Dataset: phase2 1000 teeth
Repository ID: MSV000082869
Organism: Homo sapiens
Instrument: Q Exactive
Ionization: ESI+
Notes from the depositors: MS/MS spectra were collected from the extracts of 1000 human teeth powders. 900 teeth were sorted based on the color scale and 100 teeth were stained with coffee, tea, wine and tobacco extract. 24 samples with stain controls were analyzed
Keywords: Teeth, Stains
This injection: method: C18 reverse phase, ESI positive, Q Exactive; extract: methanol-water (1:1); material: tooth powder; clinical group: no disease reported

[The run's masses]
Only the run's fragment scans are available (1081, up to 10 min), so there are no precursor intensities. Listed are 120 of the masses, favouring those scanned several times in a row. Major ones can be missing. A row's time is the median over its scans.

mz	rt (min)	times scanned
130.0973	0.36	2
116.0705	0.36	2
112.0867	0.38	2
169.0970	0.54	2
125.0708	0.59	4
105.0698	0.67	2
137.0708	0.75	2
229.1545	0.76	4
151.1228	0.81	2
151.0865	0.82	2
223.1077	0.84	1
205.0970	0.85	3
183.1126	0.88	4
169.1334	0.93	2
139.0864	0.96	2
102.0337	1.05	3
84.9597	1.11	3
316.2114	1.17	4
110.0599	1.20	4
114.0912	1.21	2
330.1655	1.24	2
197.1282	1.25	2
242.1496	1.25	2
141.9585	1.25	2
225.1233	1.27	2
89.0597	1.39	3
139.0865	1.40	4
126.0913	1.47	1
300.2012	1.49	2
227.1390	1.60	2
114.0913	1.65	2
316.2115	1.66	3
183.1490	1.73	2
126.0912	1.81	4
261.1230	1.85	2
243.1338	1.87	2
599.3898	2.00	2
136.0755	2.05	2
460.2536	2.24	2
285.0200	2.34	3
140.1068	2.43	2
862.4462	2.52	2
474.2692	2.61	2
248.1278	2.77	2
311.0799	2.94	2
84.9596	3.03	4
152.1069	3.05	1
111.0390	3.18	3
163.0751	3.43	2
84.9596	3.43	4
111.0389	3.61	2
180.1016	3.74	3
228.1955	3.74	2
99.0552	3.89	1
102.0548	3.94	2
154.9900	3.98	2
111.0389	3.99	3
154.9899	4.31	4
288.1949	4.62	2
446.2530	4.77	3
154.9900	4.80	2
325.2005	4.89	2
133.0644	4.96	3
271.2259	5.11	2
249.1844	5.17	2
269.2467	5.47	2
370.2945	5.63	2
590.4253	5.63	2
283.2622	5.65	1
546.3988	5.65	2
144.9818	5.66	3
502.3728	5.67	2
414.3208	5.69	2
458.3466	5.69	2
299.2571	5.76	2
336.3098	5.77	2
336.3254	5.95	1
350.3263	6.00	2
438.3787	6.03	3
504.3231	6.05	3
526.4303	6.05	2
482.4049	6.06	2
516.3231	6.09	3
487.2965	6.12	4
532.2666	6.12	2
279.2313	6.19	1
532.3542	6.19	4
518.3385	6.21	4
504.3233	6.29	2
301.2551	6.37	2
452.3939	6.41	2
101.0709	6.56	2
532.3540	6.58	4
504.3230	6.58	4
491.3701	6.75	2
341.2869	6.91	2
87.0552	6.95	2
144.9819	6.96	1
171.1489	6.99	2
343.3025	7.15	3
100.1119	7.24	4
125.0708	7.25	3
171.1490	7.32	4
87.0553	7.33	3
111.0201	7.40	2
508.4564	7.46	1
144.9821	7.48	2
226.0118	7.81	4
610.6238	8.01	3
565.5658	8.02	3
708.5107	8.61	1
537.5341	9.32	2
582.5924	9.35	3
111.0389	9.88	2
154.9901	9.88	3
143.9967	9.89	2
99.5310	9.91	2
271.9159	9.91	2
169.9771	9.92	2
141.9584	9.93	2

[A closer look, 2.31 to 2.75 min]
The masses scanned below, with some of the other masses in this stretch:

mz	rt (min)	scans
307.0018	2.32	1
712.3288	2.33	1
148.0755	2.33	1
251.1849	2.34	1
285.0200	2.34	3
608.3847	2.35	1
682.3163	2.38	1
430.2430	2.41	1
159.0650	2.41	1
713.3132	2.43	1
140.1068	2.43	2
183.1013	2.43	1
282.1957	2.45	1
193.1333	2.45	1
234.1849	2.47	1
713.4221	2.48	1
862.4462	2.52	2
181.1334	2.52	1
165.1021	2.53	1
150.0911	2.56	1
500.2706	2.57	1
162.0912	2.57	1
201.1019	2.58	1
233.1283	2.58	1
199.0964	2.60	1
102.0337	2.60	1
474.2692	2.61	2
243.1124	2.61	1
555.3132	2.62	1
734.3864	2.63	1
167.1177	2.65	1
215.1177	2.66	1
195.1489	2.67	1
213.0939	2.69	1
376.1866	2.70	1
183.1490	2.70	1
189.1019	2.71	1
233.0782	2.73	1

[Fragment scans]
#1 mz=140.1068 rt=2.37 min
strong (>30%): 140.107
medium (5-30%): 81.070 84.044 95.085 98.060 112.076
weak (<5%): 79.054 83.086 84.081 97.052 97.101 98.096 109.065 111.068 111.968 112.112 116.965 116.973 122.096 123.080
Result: Composition C8H14NO+; not identified further. Estimated probability 1.00.
Assigned peaks: m/z 140.107 C8H14NO+ (precursor); m/z 123.080 C8H11O+ (loss of NH3); m/z 122.096 C8H12N+ (loss of H2O); m/z 112.112 C7H14N+ (loss of CO); m/z 112.076 C6H10NO+ (loss of C2H4); m/z 109.065 C7H9O+ (loss of CH5N); m/z 98.096 C6H12N+ (loss of C2H2O); m/z 98.060 C5H8NO+ (loss of C3H6); m/z 97.101 C7H13+ (loss of HNCO); m/z 95.085 C7H11+ (loss of CH3NO); m/z 84.081 C5H10N+ (loss of C3H4O); m/z 84.044 C4H6NO+ (loss of C4H8); m/z 83.086 C6H11+ (loss of C2H3NO); m/z 81.070 C6H9+ (loss of C2H5NO); m/z 79.054 C6H7+ (loss of C2H7NO)

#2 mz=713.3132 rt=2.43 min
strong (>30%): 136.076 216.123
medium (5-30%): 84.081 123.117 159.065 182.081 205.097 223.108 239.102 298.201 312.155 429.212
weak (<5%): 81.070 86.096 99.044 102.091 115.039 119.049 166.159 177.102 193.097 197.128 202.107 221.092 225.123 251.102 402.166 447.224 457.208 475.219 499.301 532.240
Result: Likely formula C34H44N6O11 ([M+H]+, ion C34H45N6O11+). Estimated probability 0.90.
Assigned peaks: m/z 532.240 C25H34N5O8+; m/z 312.155 C14H22N3O5+; m/z 298.201 C16H28NO4+; m/z 239.102 C11H15N2O4+; m/z 225.123 C11H17N2O3+; m/z 223.108 C11H15N2O3+; m/z 216.123 C10H18NO4+; m/z 205.097 C11H13N2O2+; m/z 197.128 C10H17N2O2+; m/z 193.097 C10H13N2O2+; m/z 182.081 C9H12NO3+; m/z 177.102 C10H13N2O+; m/z 159.065 C7H11O4+; m/z 136.076 C8H10NO+; m/z 123.117 C9H15+; m/z 115.039 C5H7O3+; m/z 102.091 C5H12NO+; m/z 84.081 C5H10N+; m/z 81.070 C6H9+
Structure candidates for C34H44N6O11 [M+H]+, most likely first: CC(C)CC(NC(=O)C1CCC(=O)N1)C(=O)NC(CO)C(=O)NC(Cc1ccc(O)cc1)C(=O)NCC(=O)NC(Cc1ccc(O)cc1)C(=O)O (in silico): 0.14; CCC(C)C(NC(=O)C1CCC(=O)N1)C(=O)NC(CO)C(=O)NC(Cc1ccc(O)cc1)C(=O)NCC(=O)NC(Cc1ccc(O)cc1)C(=O)O (in silico): 0.04; other: 0.82

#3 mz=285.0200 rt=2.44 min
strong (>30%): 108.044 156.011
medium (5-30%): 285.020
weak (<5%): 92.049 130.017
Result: C10H9ClN4O2S, seen as [M+H]+. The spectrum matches Sulfachloropyridazine, Nc1ccc(S(=O)(=O)Nc2ccc(Cl)nn2)cc1 (MSI level 2).
Assigned peaks: m/z 285.020 C10H10ClN4O2S+ (precursor); m/z 156.011 C6H6NO2S+; m/z 130.017 C4H5ClN3+; m/z 108.044 C6H6NO+; m/z 92.049 C6H6N+

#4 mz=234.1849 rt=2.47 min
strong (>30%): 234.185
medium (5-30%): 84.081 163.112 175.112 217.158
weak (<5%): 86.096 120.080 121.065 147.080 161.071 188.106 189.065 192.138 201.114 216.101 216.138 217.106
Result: Likely formula C15H23NO ([M+H]+, ion C15H24NO+). Estimated probability 0.98.
Assigned peaks: m/z 234.185 C15H24NO+ (precursor); m/z 217.158 C15H21O+ (loss of NH3); m/z 192.138 C12H18NO+ (loss of C3H6); m/z 175.112 C12H15O+ (loss of C3H9N); m/z 163.112 C11H15O+ (loss of C4H9N); m/z 147.080 C10H11O+ (loss of C5H13N); m/z 121.065 C8H9O+; m/z 120.080 C8H10N+; m/z 86.096 C5H12N+; m/z 84.081 C5H10N+

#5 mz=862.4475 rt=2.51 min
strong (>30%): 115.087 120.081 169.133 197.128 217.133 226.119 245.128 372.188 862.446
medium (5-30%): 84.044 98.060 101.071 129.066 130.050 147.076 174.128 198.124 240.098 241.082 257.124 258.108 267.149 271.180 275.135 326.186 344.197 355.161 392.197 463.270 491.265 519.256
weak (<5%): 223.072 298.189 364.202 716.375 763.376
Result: Likely formula C43H59N9O10 ([M+H]+, ion C43H60N9O10+). Estimated probability 0.94.
Assigned peaks: m/z 862.446 C43H60N9O10+ (precursor); m/z 364.202 C22H26N3O2+; m/z 344.197 C19H26N3O3+; m/z 326.186 C19H24N3O2+; m/z 271.180 C17H23N2O+; m/z 267.149 C17H19N2O+; m/z 258.108 C10H16N3O5+; m/z 245.128 C14H17N2O2+; m/z 241.082 C10H13N2O5+; m/z 240.098 C10H14N3O4+; m/z 226.119 C10H16N3O3+; m/z 217.133 C13H17N2O+; m/z 198.124 C9H16N3O2+; m/z 197.128 C10H17N2O2+; m/z 174.128 C12H16N+; m/z 169.133 C9H17N2O+; m/z 147.076 C5H11N2O3+; m/z 130.050 C5H8NO3+; m/z 129.066 C5H9N2O2+; m/z 120.081 C8H10N+; m/z 115.087 C5H11N2O+; m/z 101.071 C4H9N2O+; m/z 98.060 C5H8NO+; m/z 84.044 C4H6NO+
Structure candidates for C43H59N9O10 [M+H]+, most likely first: CC(C)C(N)C(=O)N1CCCC1C(=O)NC(Cc1ccccc1)C(=O)NC(Cc1ccccc1)C(=O)N1CCCC1C(=O)NC(CCC(N)=O)C(=O)NC(CCC(N)=O)C(=O)O (in silico): 0.21; other: 0.79

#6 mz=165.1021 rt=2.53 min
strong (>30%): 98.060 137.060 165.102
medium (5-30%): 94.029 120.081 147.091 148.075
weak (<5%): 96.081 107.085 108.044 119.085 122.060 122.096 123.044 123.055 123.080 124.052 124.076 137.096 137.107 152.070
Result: Composition C9H13N2O+; not identified further. Estimated probability 0.93.
Assigned peaks: m/z 165.102 C9H13N2O+ (precursor); m/z 148.075 C9H10NO+ (loss of NH3); m/z 147.091 C9H11N2+ (loss of H2O); m/z 137.107 C8H13N2+ (loss of CO); m/z 124.076 C7H10NO+ (loss of C2H3N); m/z 123.055 C6H7N2O+ (loss of C3H6); m/z 122.060 C7H8NO+ (loss of C2H5N); m/z 120.081 C8H10N+ (loss of CH3NO); m/z 108.044 C6H6NO+ (loss of C3H7N); m/z 98.060 C5H8NO+ (loss of C4H5N); m/z 96.081 C6H10N+ (loss of C3H3NO); m/z 94.029 C5H4NO+ (loss of C4H9N)

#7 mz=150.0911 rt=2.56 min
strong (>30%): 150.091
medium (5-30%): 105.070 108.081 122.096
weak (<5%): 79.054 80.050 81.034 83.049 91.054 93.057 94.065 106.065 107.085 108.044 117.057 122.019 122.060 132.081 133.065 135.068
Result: Composition C9H12NO+; not identified further. Estimated probability 1.00.
Assigned peaks: m/z 150.091 C9H12NO+ (precursor); m/z 133.065 C9H9O+ (loss of NH3); m/z 132.081 C9H10N+ (loss of H2O); m/z 122.096 C8H12N+ (loss of CO); m/z 122.060 C7H8NO+ (loss of C2H4); m/z 108.081 C7H10N+ (loss of C2H2O); m/z 108.044 C6H6NO+ (loss of C3H6); m/z 107.085 C8H11+ (loss of HNCO); m/z 106.065 C7H8N+ (loss of C2H4O); m/z 105.070 C8H9+ (loss of CH3NO); m/z 94.065 C6H8N+ (loss of C3H4O); m/z 91.054 C7H7+ (loss of C2H5NO); m/z 83.049 C5H7O+ (loss of C4H5N); m/z 81.034 C5H5O+ (loss of C4H7N); m/z 80.050 C5H6N+ (loss of C4H6O); m/z 79.054 C6H7+ (loss of C3H5NO)

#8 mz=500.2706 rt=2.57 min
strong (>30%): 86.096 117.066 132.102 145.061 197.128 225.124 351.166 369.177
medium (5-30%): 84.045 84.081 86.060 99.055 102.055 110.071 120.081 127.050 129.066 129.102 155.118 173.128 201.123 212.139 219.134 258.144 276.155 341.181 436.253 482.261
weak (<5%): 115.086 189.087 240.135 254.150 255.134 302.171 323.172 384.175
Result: Likely formula C22H37N5O8 ([M+H]+, ion C22H38N5O8+). Estimated probability 0.99.
Assigned peaks: m/z 482.261 C22H36N5O7+ (loss of H2O); m/z 384.175 C17H26N3O7+; m/z 369.177 C16H25N4O6+; m/z 351.166 C16H23N4O5+; m/z 341.181 C15H25N4O5+; m/z 276.155 C11H22N3O5+; m/z 258.144 C11H20N3O4+; m/z 254.150 C12H20N3O3+; m/z 225.124 C11H17N2O3+; m/z 219.134 C9H19N2O4+; m/z 212.139 C10H18N3O2+; m/z 201.123 C9H17N2O3+; m/z 197.128 C10H17N2O2+; m/z 173.128 C8H17N2O2+; m/z 155.118 C8H15N2O+; m/z 145.061 C5H9N2O3+; m/z 132.102 C6H14NO2+; m/z 129.102 C6H13N2O+; m/z 129.066 C5H9N2O2+; m/z 127.050 C5H7N2O2+; m/z 120.081 C8H10N+; m/z 117.066 C4H9N2O2+; m/z 110.071 C5H8N3+; m/z 102.055 C4H8NO2+; m/z 99.055 C4H7N2O+; m/z 86.096 C5H12N+; m/z 86.060 C4H8NO+; m/z 84.081 C5H10N+; m/z 84.045 C4H6NO+

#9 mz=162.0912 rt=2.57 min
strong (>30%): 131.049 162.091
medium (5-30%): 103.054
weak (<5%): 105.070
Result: Composition C10H12NO+; not identified further. Estimated probability 1.00.
Assigned peaks: m/z 162.091 C10H12NO+ (precursor); m/z 131.049 C9H7O+ (loss of CH5N); m/z 105.070 C8H9+ (loss of C2H3NO); m/z 103.054 C8H7+ (loss of C2H5NO)

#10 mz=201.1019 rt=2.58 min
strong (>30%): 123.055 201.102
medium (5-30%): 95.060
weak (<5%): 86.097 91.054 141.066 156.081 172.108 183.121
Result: Likely formula C12H12N2O ([M+H]+, ion C12H13N2O+). Estimated probability 0.98.
Assigned peaks: m/z 201.102 C12H13N2O+ (precursor); m/z 123.055 C6H7N2O+ (loss of C6H6); m/z 95.060 C5H7N2+; m/z 91.054 C7H7+
Structure candidates for C12H12N2O [M+H]+, most likely first: 3-benzyl-5-methyl-1H-pyrazin-2-one, Cc1c[nH]c(=O)c(Cc2ccccc2)n1: 0.19; Cc1cnc(Cc2ccccc2)c(=O)[nH]1 (in silico): 0.04; other: 0.77

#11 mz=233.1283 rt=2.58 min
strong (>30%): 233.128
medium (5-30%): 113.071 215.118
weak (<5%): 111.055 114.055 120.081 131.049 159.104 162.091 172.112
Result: Likely formula C13H16N2O2 ([M+H]+, ion C13H17N2O2+). Estimated probability 0.73.
Assigned peaks: m/z 233.128 C13H17N2O2+ (precursor); m/z 215.118 C13H15N2O+ (loss of H2O); m/z 162.091 C10H12NO+ (loss of C3H5NO); m/z 120.081 C8H10N+; m/z 114.055 C5H8NO2+; m/z 113.071 C5H9N2O+

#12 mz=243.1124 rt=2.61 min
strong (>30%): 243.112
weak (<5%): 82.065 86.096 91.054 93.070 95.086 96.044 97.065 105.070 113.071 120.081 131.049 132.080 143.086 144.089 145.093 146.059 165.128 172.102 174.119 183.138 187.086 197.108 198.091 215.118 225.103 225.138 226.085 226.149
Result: Composition C14H15N2O2+; not identified further. Estimated probability 0.98.
Assigned peaks: m/z 243.112 C14H15N2O2+ (precursor); m/z 225.103 C14H13N2O+ (loss of H2O); m/z 215.118 C13H15N2O+ (loss of CO); m/z 198.091 C13H12NO+ (loss of CH3NO); m/z 197.108 C13H13N2+ (loss of CH2O2); m/z 187.086 C11H11N2O+ (loss of C3H4O); m/z 146.059 C9H8NO+ (loss of C5H7NO); m/z 143.086 C11H11+; m/z 132.080 C9H10N+; m/z 131.049 C9H7O+; m/z 120.081 C8H10N+; m/z 113.071 C5H9N2O+; m/z 105.070 C8H9+; m/z 97.065 C6H9O+; m/z 96.044 C5H6NO+; m/z 95.086 C7H11+; m/z 93.070 C7H9+; m/z 91.054 C7H7+; m/z 82.065 C5H8N+
Structure candidates, most likely first: cyclo(6,7-en-Pro-Phe), O=C1NC(Cc2ccccc2)C(=O)N2CCC=C12 as [M+H]+: 0.07; cyclo(-L-Phe-D-6-Hyp), O=C1C(Cc2ccccc2)N=C(O)C2(O)CCCN12 as [M+H-H2O]+: 0.04; other: 0.89

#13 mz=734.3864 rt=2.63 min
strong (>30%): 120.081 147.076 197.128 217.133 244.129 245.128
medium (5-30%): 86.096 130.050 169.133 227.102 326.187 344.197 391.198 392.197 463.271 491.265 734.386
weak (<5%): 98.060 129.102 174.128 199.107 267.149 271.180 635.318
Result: Likely formula C38H51N7O8 ([M+H]+, ion C38H52N7O8+). Estimated probability 0.95.
Assigned peaks: m/z 734.386 C38H52N7O8+ (precursor); m/z 392.197 C23H26N3O3+; m/z 391.198 C19H27N4O5+; m/z 344.197 C19H26N3O3+; m/z 326.187 C19H24N3O2+; m/z 245.128 C14H17N2O2+; m/z 244.129 C10H18N3O4+; m/z 227.102 C10H15N2O4+; m/z 217.133 C13H17N2O+; m/z 199.107 C9H15N2O3+; m/z 197.128 C10H17N2O2+; m/z 169.133 C9H17N2O+; m/z 147.076 C5H11N2O3+; m/z 130.050 C5H8NO3+; m/z 120.081 C8H10N+; m/z 86.096 C5H12N+
Structure candidates for C38H51N7O8 [M+H]+, most likely first: CC(C)C(N)C(=O)N1CCCC1C(=O)NC(Cc1ccccc1)C(=O)NC(Cc1ccccc1)C(=O)N1CCCC1C(=O)NC(CCC(N)=O)C(=O)O (in silico): 0.21; other: 0.79

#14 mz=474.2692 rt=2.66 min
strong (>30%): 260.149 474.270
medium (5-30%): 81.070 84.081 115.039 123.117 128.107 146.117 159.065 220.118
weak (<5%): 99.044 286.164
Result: Likely formula C23H39NO9 ([M+H]+, ion C23H40NO9+). Estimated probability 0.94.
Assigned peaks: m/z 474.270 C23H40NO9+ (precursor); m/z 286.164 C14H24NO5+; m/z 260.149 C12H22NO5+; m/z 220.118 C9H18NO5+; m/z 159.065 C7H11O4+; m/z 146.117 C7H16NO2+; m/z 128.107 C7H14NO+; m/z 123.117 C9H15+; m/z 115.039 C5H7O3+; m/z 84.081 C5H10N+; m/z 81.070 C6H9+
Structure candidates for C23H39NO9 [M+H]+, most likely first: COC(=O)CCC(=O)OCCOCCN1C(C)(C)CC(OC(=O)CCC(=O)OC)CC1(C)C (in silico): 0.22; other: 0.78

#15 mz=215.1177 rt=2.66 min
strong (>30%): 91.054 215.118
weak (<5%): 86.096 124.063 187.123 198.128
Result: Composition C13H15N2O+; not identified further. Estimated probability 0.97.
Assigned peaks: m/z 215.118 C13H15N2O+ (precursor); m/z 187.123 C12H15N2+ (loss of CO); m/z 91.054 C7H7+

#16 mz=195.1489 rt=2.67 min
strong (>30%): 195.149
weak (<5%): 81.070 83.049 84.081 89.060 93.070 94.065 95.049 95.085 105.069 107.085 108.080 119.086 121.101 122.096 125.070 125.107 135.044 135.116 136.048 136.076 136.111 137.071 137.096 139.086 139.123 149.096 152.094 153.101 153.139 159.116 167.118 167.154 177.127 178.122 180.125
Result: Best ion formula, uncertain: C11H19N2O+. Estimated probability 0.81.
Assigned peaks: m/z 195.149 C11H19N2O+ (precursor); m/z 180.125 C10H16N2O+•; m/z 178.122 C11H16NO+ (loss of NH3); m/z 167.154 C10H19N2+ (loss of CO); m/z 167.118 C9H15N2O+ (loss of C2H4); m/z 153.139 C9H17N2+ (loss of C2H2O); m/z 153.101 C8H13N2O+ (loss of C3H6); m/z 152.094 C8H12N2O+•; m/z 149.096 C10H13O+ (loss of CH6N2); m/z 139.123 C8H15N2+ (loss of C3H4O); m/z 139.086 C7H11N2O+ (loss of C4H8); m/z 137.096 C9H13O+ (loss of C2H6N2); m/z 137.071 C7H9N2O+ (loss of C4H10); m/z 136.111 C9H14N+ (loss of C2H5NO); m/z 136.076 C8H10NO+ (loss of C3H9N); m/z 135.116 C10H15+ (loss of CH4N2O); m/z 125.107 C7H13N2+ (loss of C4H6O); m/z 125.070 C6H9N2O+ (loss of C5H10); m/z 122.096 C8H12N+ (loss of C3H7NO); m/z 121.101 C9H13+ (loss of C2H6N2O); m/z 119.086 C9H11+ (loss of C2H8N2O); m/z 108.080 C7H10N+ (loss of C4H9NO); m/z 107.085 C8H11+ (loss of C3H8N2O); m/z 105.069 C8H9+ (loss of C3H10N2O); m/z 95.085 C7H11+; m/z 95.049 C6H7O+; m/z 94.065 C6H8N+; m/z 93.070 C7H9+; m/z 84.081 C5H10N+; m/z 83.049 C5H7O+; m/z 81.070 C6H9+

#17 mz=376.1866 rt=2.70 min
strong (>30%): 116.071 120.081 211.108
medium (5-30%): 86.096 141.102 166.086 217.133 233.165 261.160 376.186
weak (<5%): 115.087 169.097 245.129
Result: Likely formula C19H25N3O5 ([M+H]+, ion C19H26N3O5+). Estimated probability 0.95.
Assigned peaks: m/z 376.186 C19H26N3O5+ (precursor); m/z 261.160 C15H21N2O2+; m/z 233.165 C14H21N2O+; m/z 217.133 C13H17N2O+; m/z 211.108 C10H15N2O3+; m/z 166.086 C9H12NO2+; m/z 141.102 C7H13N2O+; m/z 120.081 C8H10N+; m/z 116.071 C5H10NO2+; m/z 86.096 C5H12N+
Structure candidates for C19H25N3O5 [M+H]+, most likely first: CC(C)CC1NC(=O)C(CC(=O)NC(Cc2ccccc2)C(=O)O)NC1=O (in silico): 0.22; other: 0.78

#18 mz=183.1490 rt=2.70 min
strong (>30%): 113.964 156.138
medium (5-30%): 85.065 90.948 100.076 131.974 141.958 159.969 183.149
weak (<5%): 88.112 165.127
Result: Likely formula C10H18N2O ([M+H]+, ion C10H19N2O+). Estimated probability 0.91.
Assigned peaks: m/z 183.149 C10H19N2O+ (precursor); m/z 156.138 C9H18NO+ (loss of HCN); m/z 100.076 C5H10NO+ (loss of C5H9N); m/z 88.112 C5H14N+ (loss of C5H5NO); m/z 85.065 C5H9O+ (loss of C5H10N2)

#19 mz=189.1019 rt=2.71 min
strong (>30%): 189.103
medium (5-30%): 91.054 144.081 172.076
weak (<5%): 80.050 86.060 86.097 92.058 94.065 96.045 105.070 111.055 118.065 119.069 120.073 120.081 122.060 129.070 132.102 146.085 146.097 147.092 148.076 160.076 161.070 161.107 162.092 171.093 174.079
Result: Composition C11H13N2O+; not identified further. Estimated probability 0.99.
Assigned peaks: m/z 189.103 C11H13N2O+ (precursor); m/z 172.076 C11H10NO+ (loss of NH3); m/z 171.093 C11H11N2+ (loss of H2O); m/z 162.092 C10H12NO+ (loss of HCN); m/z 161.107 C10H13N2+ (loss of CO); m/z 161.070 C9H9N2O+ (loss of C2H4); m/z 160.076 C10H10NO+ (loss of CH3N); m/z 148.076 C9H10NO+ (loss of C2H3N); m/z 147.092 C9H11N2+ (loss of C2H2O); m/z 146.097 C10H12N+ (loss of HNCO); m/z 144.081 C10H10N+ (loss of CH3NO); m/z 129.070 C10H9+ (loss of CH4N2O); m/z 122.060 C7H8NO+ (loss of C4H5N); m/z 120.081 C8H10N+ (loss of C3H3NO); m/z 118.065 C8H8N+ (loss of C3H5NO); m/z 111.055 C5H7N2O+ (loss of C6H6); m/z 105.070 C8H9+ (loss of C3H4N2O); m/z 96.045 C5H6NO+ (loss of C6H7N); m/z 94.065 C6H8N+ (loss of C5H5NO); m/z 91.054 C7H7+ (loss of C4H6N2O); m/z 86.060 C4H8NO+; m/z 80.050 C5H6N+

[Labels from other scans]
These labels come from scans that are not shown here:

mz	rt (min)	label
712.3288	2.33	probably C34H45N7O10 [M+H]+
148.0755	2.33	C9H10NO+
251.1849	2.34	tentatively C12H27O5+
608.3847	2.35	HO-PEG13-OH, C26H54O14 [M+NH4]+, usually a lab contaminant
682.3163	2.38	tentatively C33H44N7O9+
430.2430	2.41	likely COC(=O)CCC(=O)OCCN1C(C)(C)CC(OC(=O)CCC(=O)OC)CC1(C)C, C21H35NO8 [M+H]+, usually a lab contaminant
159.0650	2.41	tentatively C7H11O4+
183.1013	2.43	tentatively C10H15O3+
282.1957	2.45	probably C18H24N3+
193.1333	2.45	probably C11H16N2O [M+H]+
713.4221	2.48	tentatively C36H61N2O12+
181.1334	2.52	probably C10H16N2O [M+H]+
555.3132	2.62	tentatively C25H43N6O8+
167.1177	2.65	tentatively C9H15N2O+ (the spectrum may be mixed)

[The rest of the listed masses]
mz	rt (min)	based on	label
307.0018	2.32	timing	probably [M+Na]+ of the molecule that gives 285.0200 (putatively Sulfachloropyridazine), often an added standard
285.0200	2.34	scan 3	putatively Sulfachloropyridazine, C10H9ClN4O2S [M+H]+, often an added standard
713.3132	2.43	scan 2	probably C34H44N6O11 [M+H]+
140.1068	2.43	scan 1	C8H14NO+
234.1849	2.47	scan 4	probably C15H23NO [M+H]+
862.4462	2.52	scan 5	probably C43H59N9O10 [M+H]+
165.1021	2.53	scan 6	C9H13N2O+
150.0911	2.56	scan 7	C9H12NO+
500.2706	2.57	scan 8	probably C22H37N5O8 [M+H]+
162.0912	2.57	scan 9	C10H12NO+
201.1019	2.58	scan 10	probably C12H12N2O [M+H]+
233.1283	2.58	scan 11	probably C13H16N2O2 [M+H]+
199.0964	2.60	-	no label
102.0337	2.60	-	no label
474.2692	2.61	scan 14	probably C23H39NO9 [M+H]+
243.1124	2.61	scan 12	C14H15N2O2+
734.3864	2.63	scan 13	probably C38H51N7O8 [M+H]+
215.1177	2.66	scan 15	C13H15N2O+
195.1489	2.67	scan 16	tentatively C11H19N2O+
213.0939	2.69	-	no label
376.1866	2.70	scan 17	probably C19H25N3O5 [M+H]+
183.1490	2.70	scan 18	probably C10H18N2O [M+H]+
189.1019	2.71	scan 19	C11H13N2O+
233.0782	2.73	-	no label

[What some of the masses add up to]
- At 2.34 min, 2 masses probably come from one molecule, putatively Sulfachloropyridazine (C10H9ClN4O2S), often an added standard: 285.0200 [M+H]+ and 307.0018 [M+Na]+.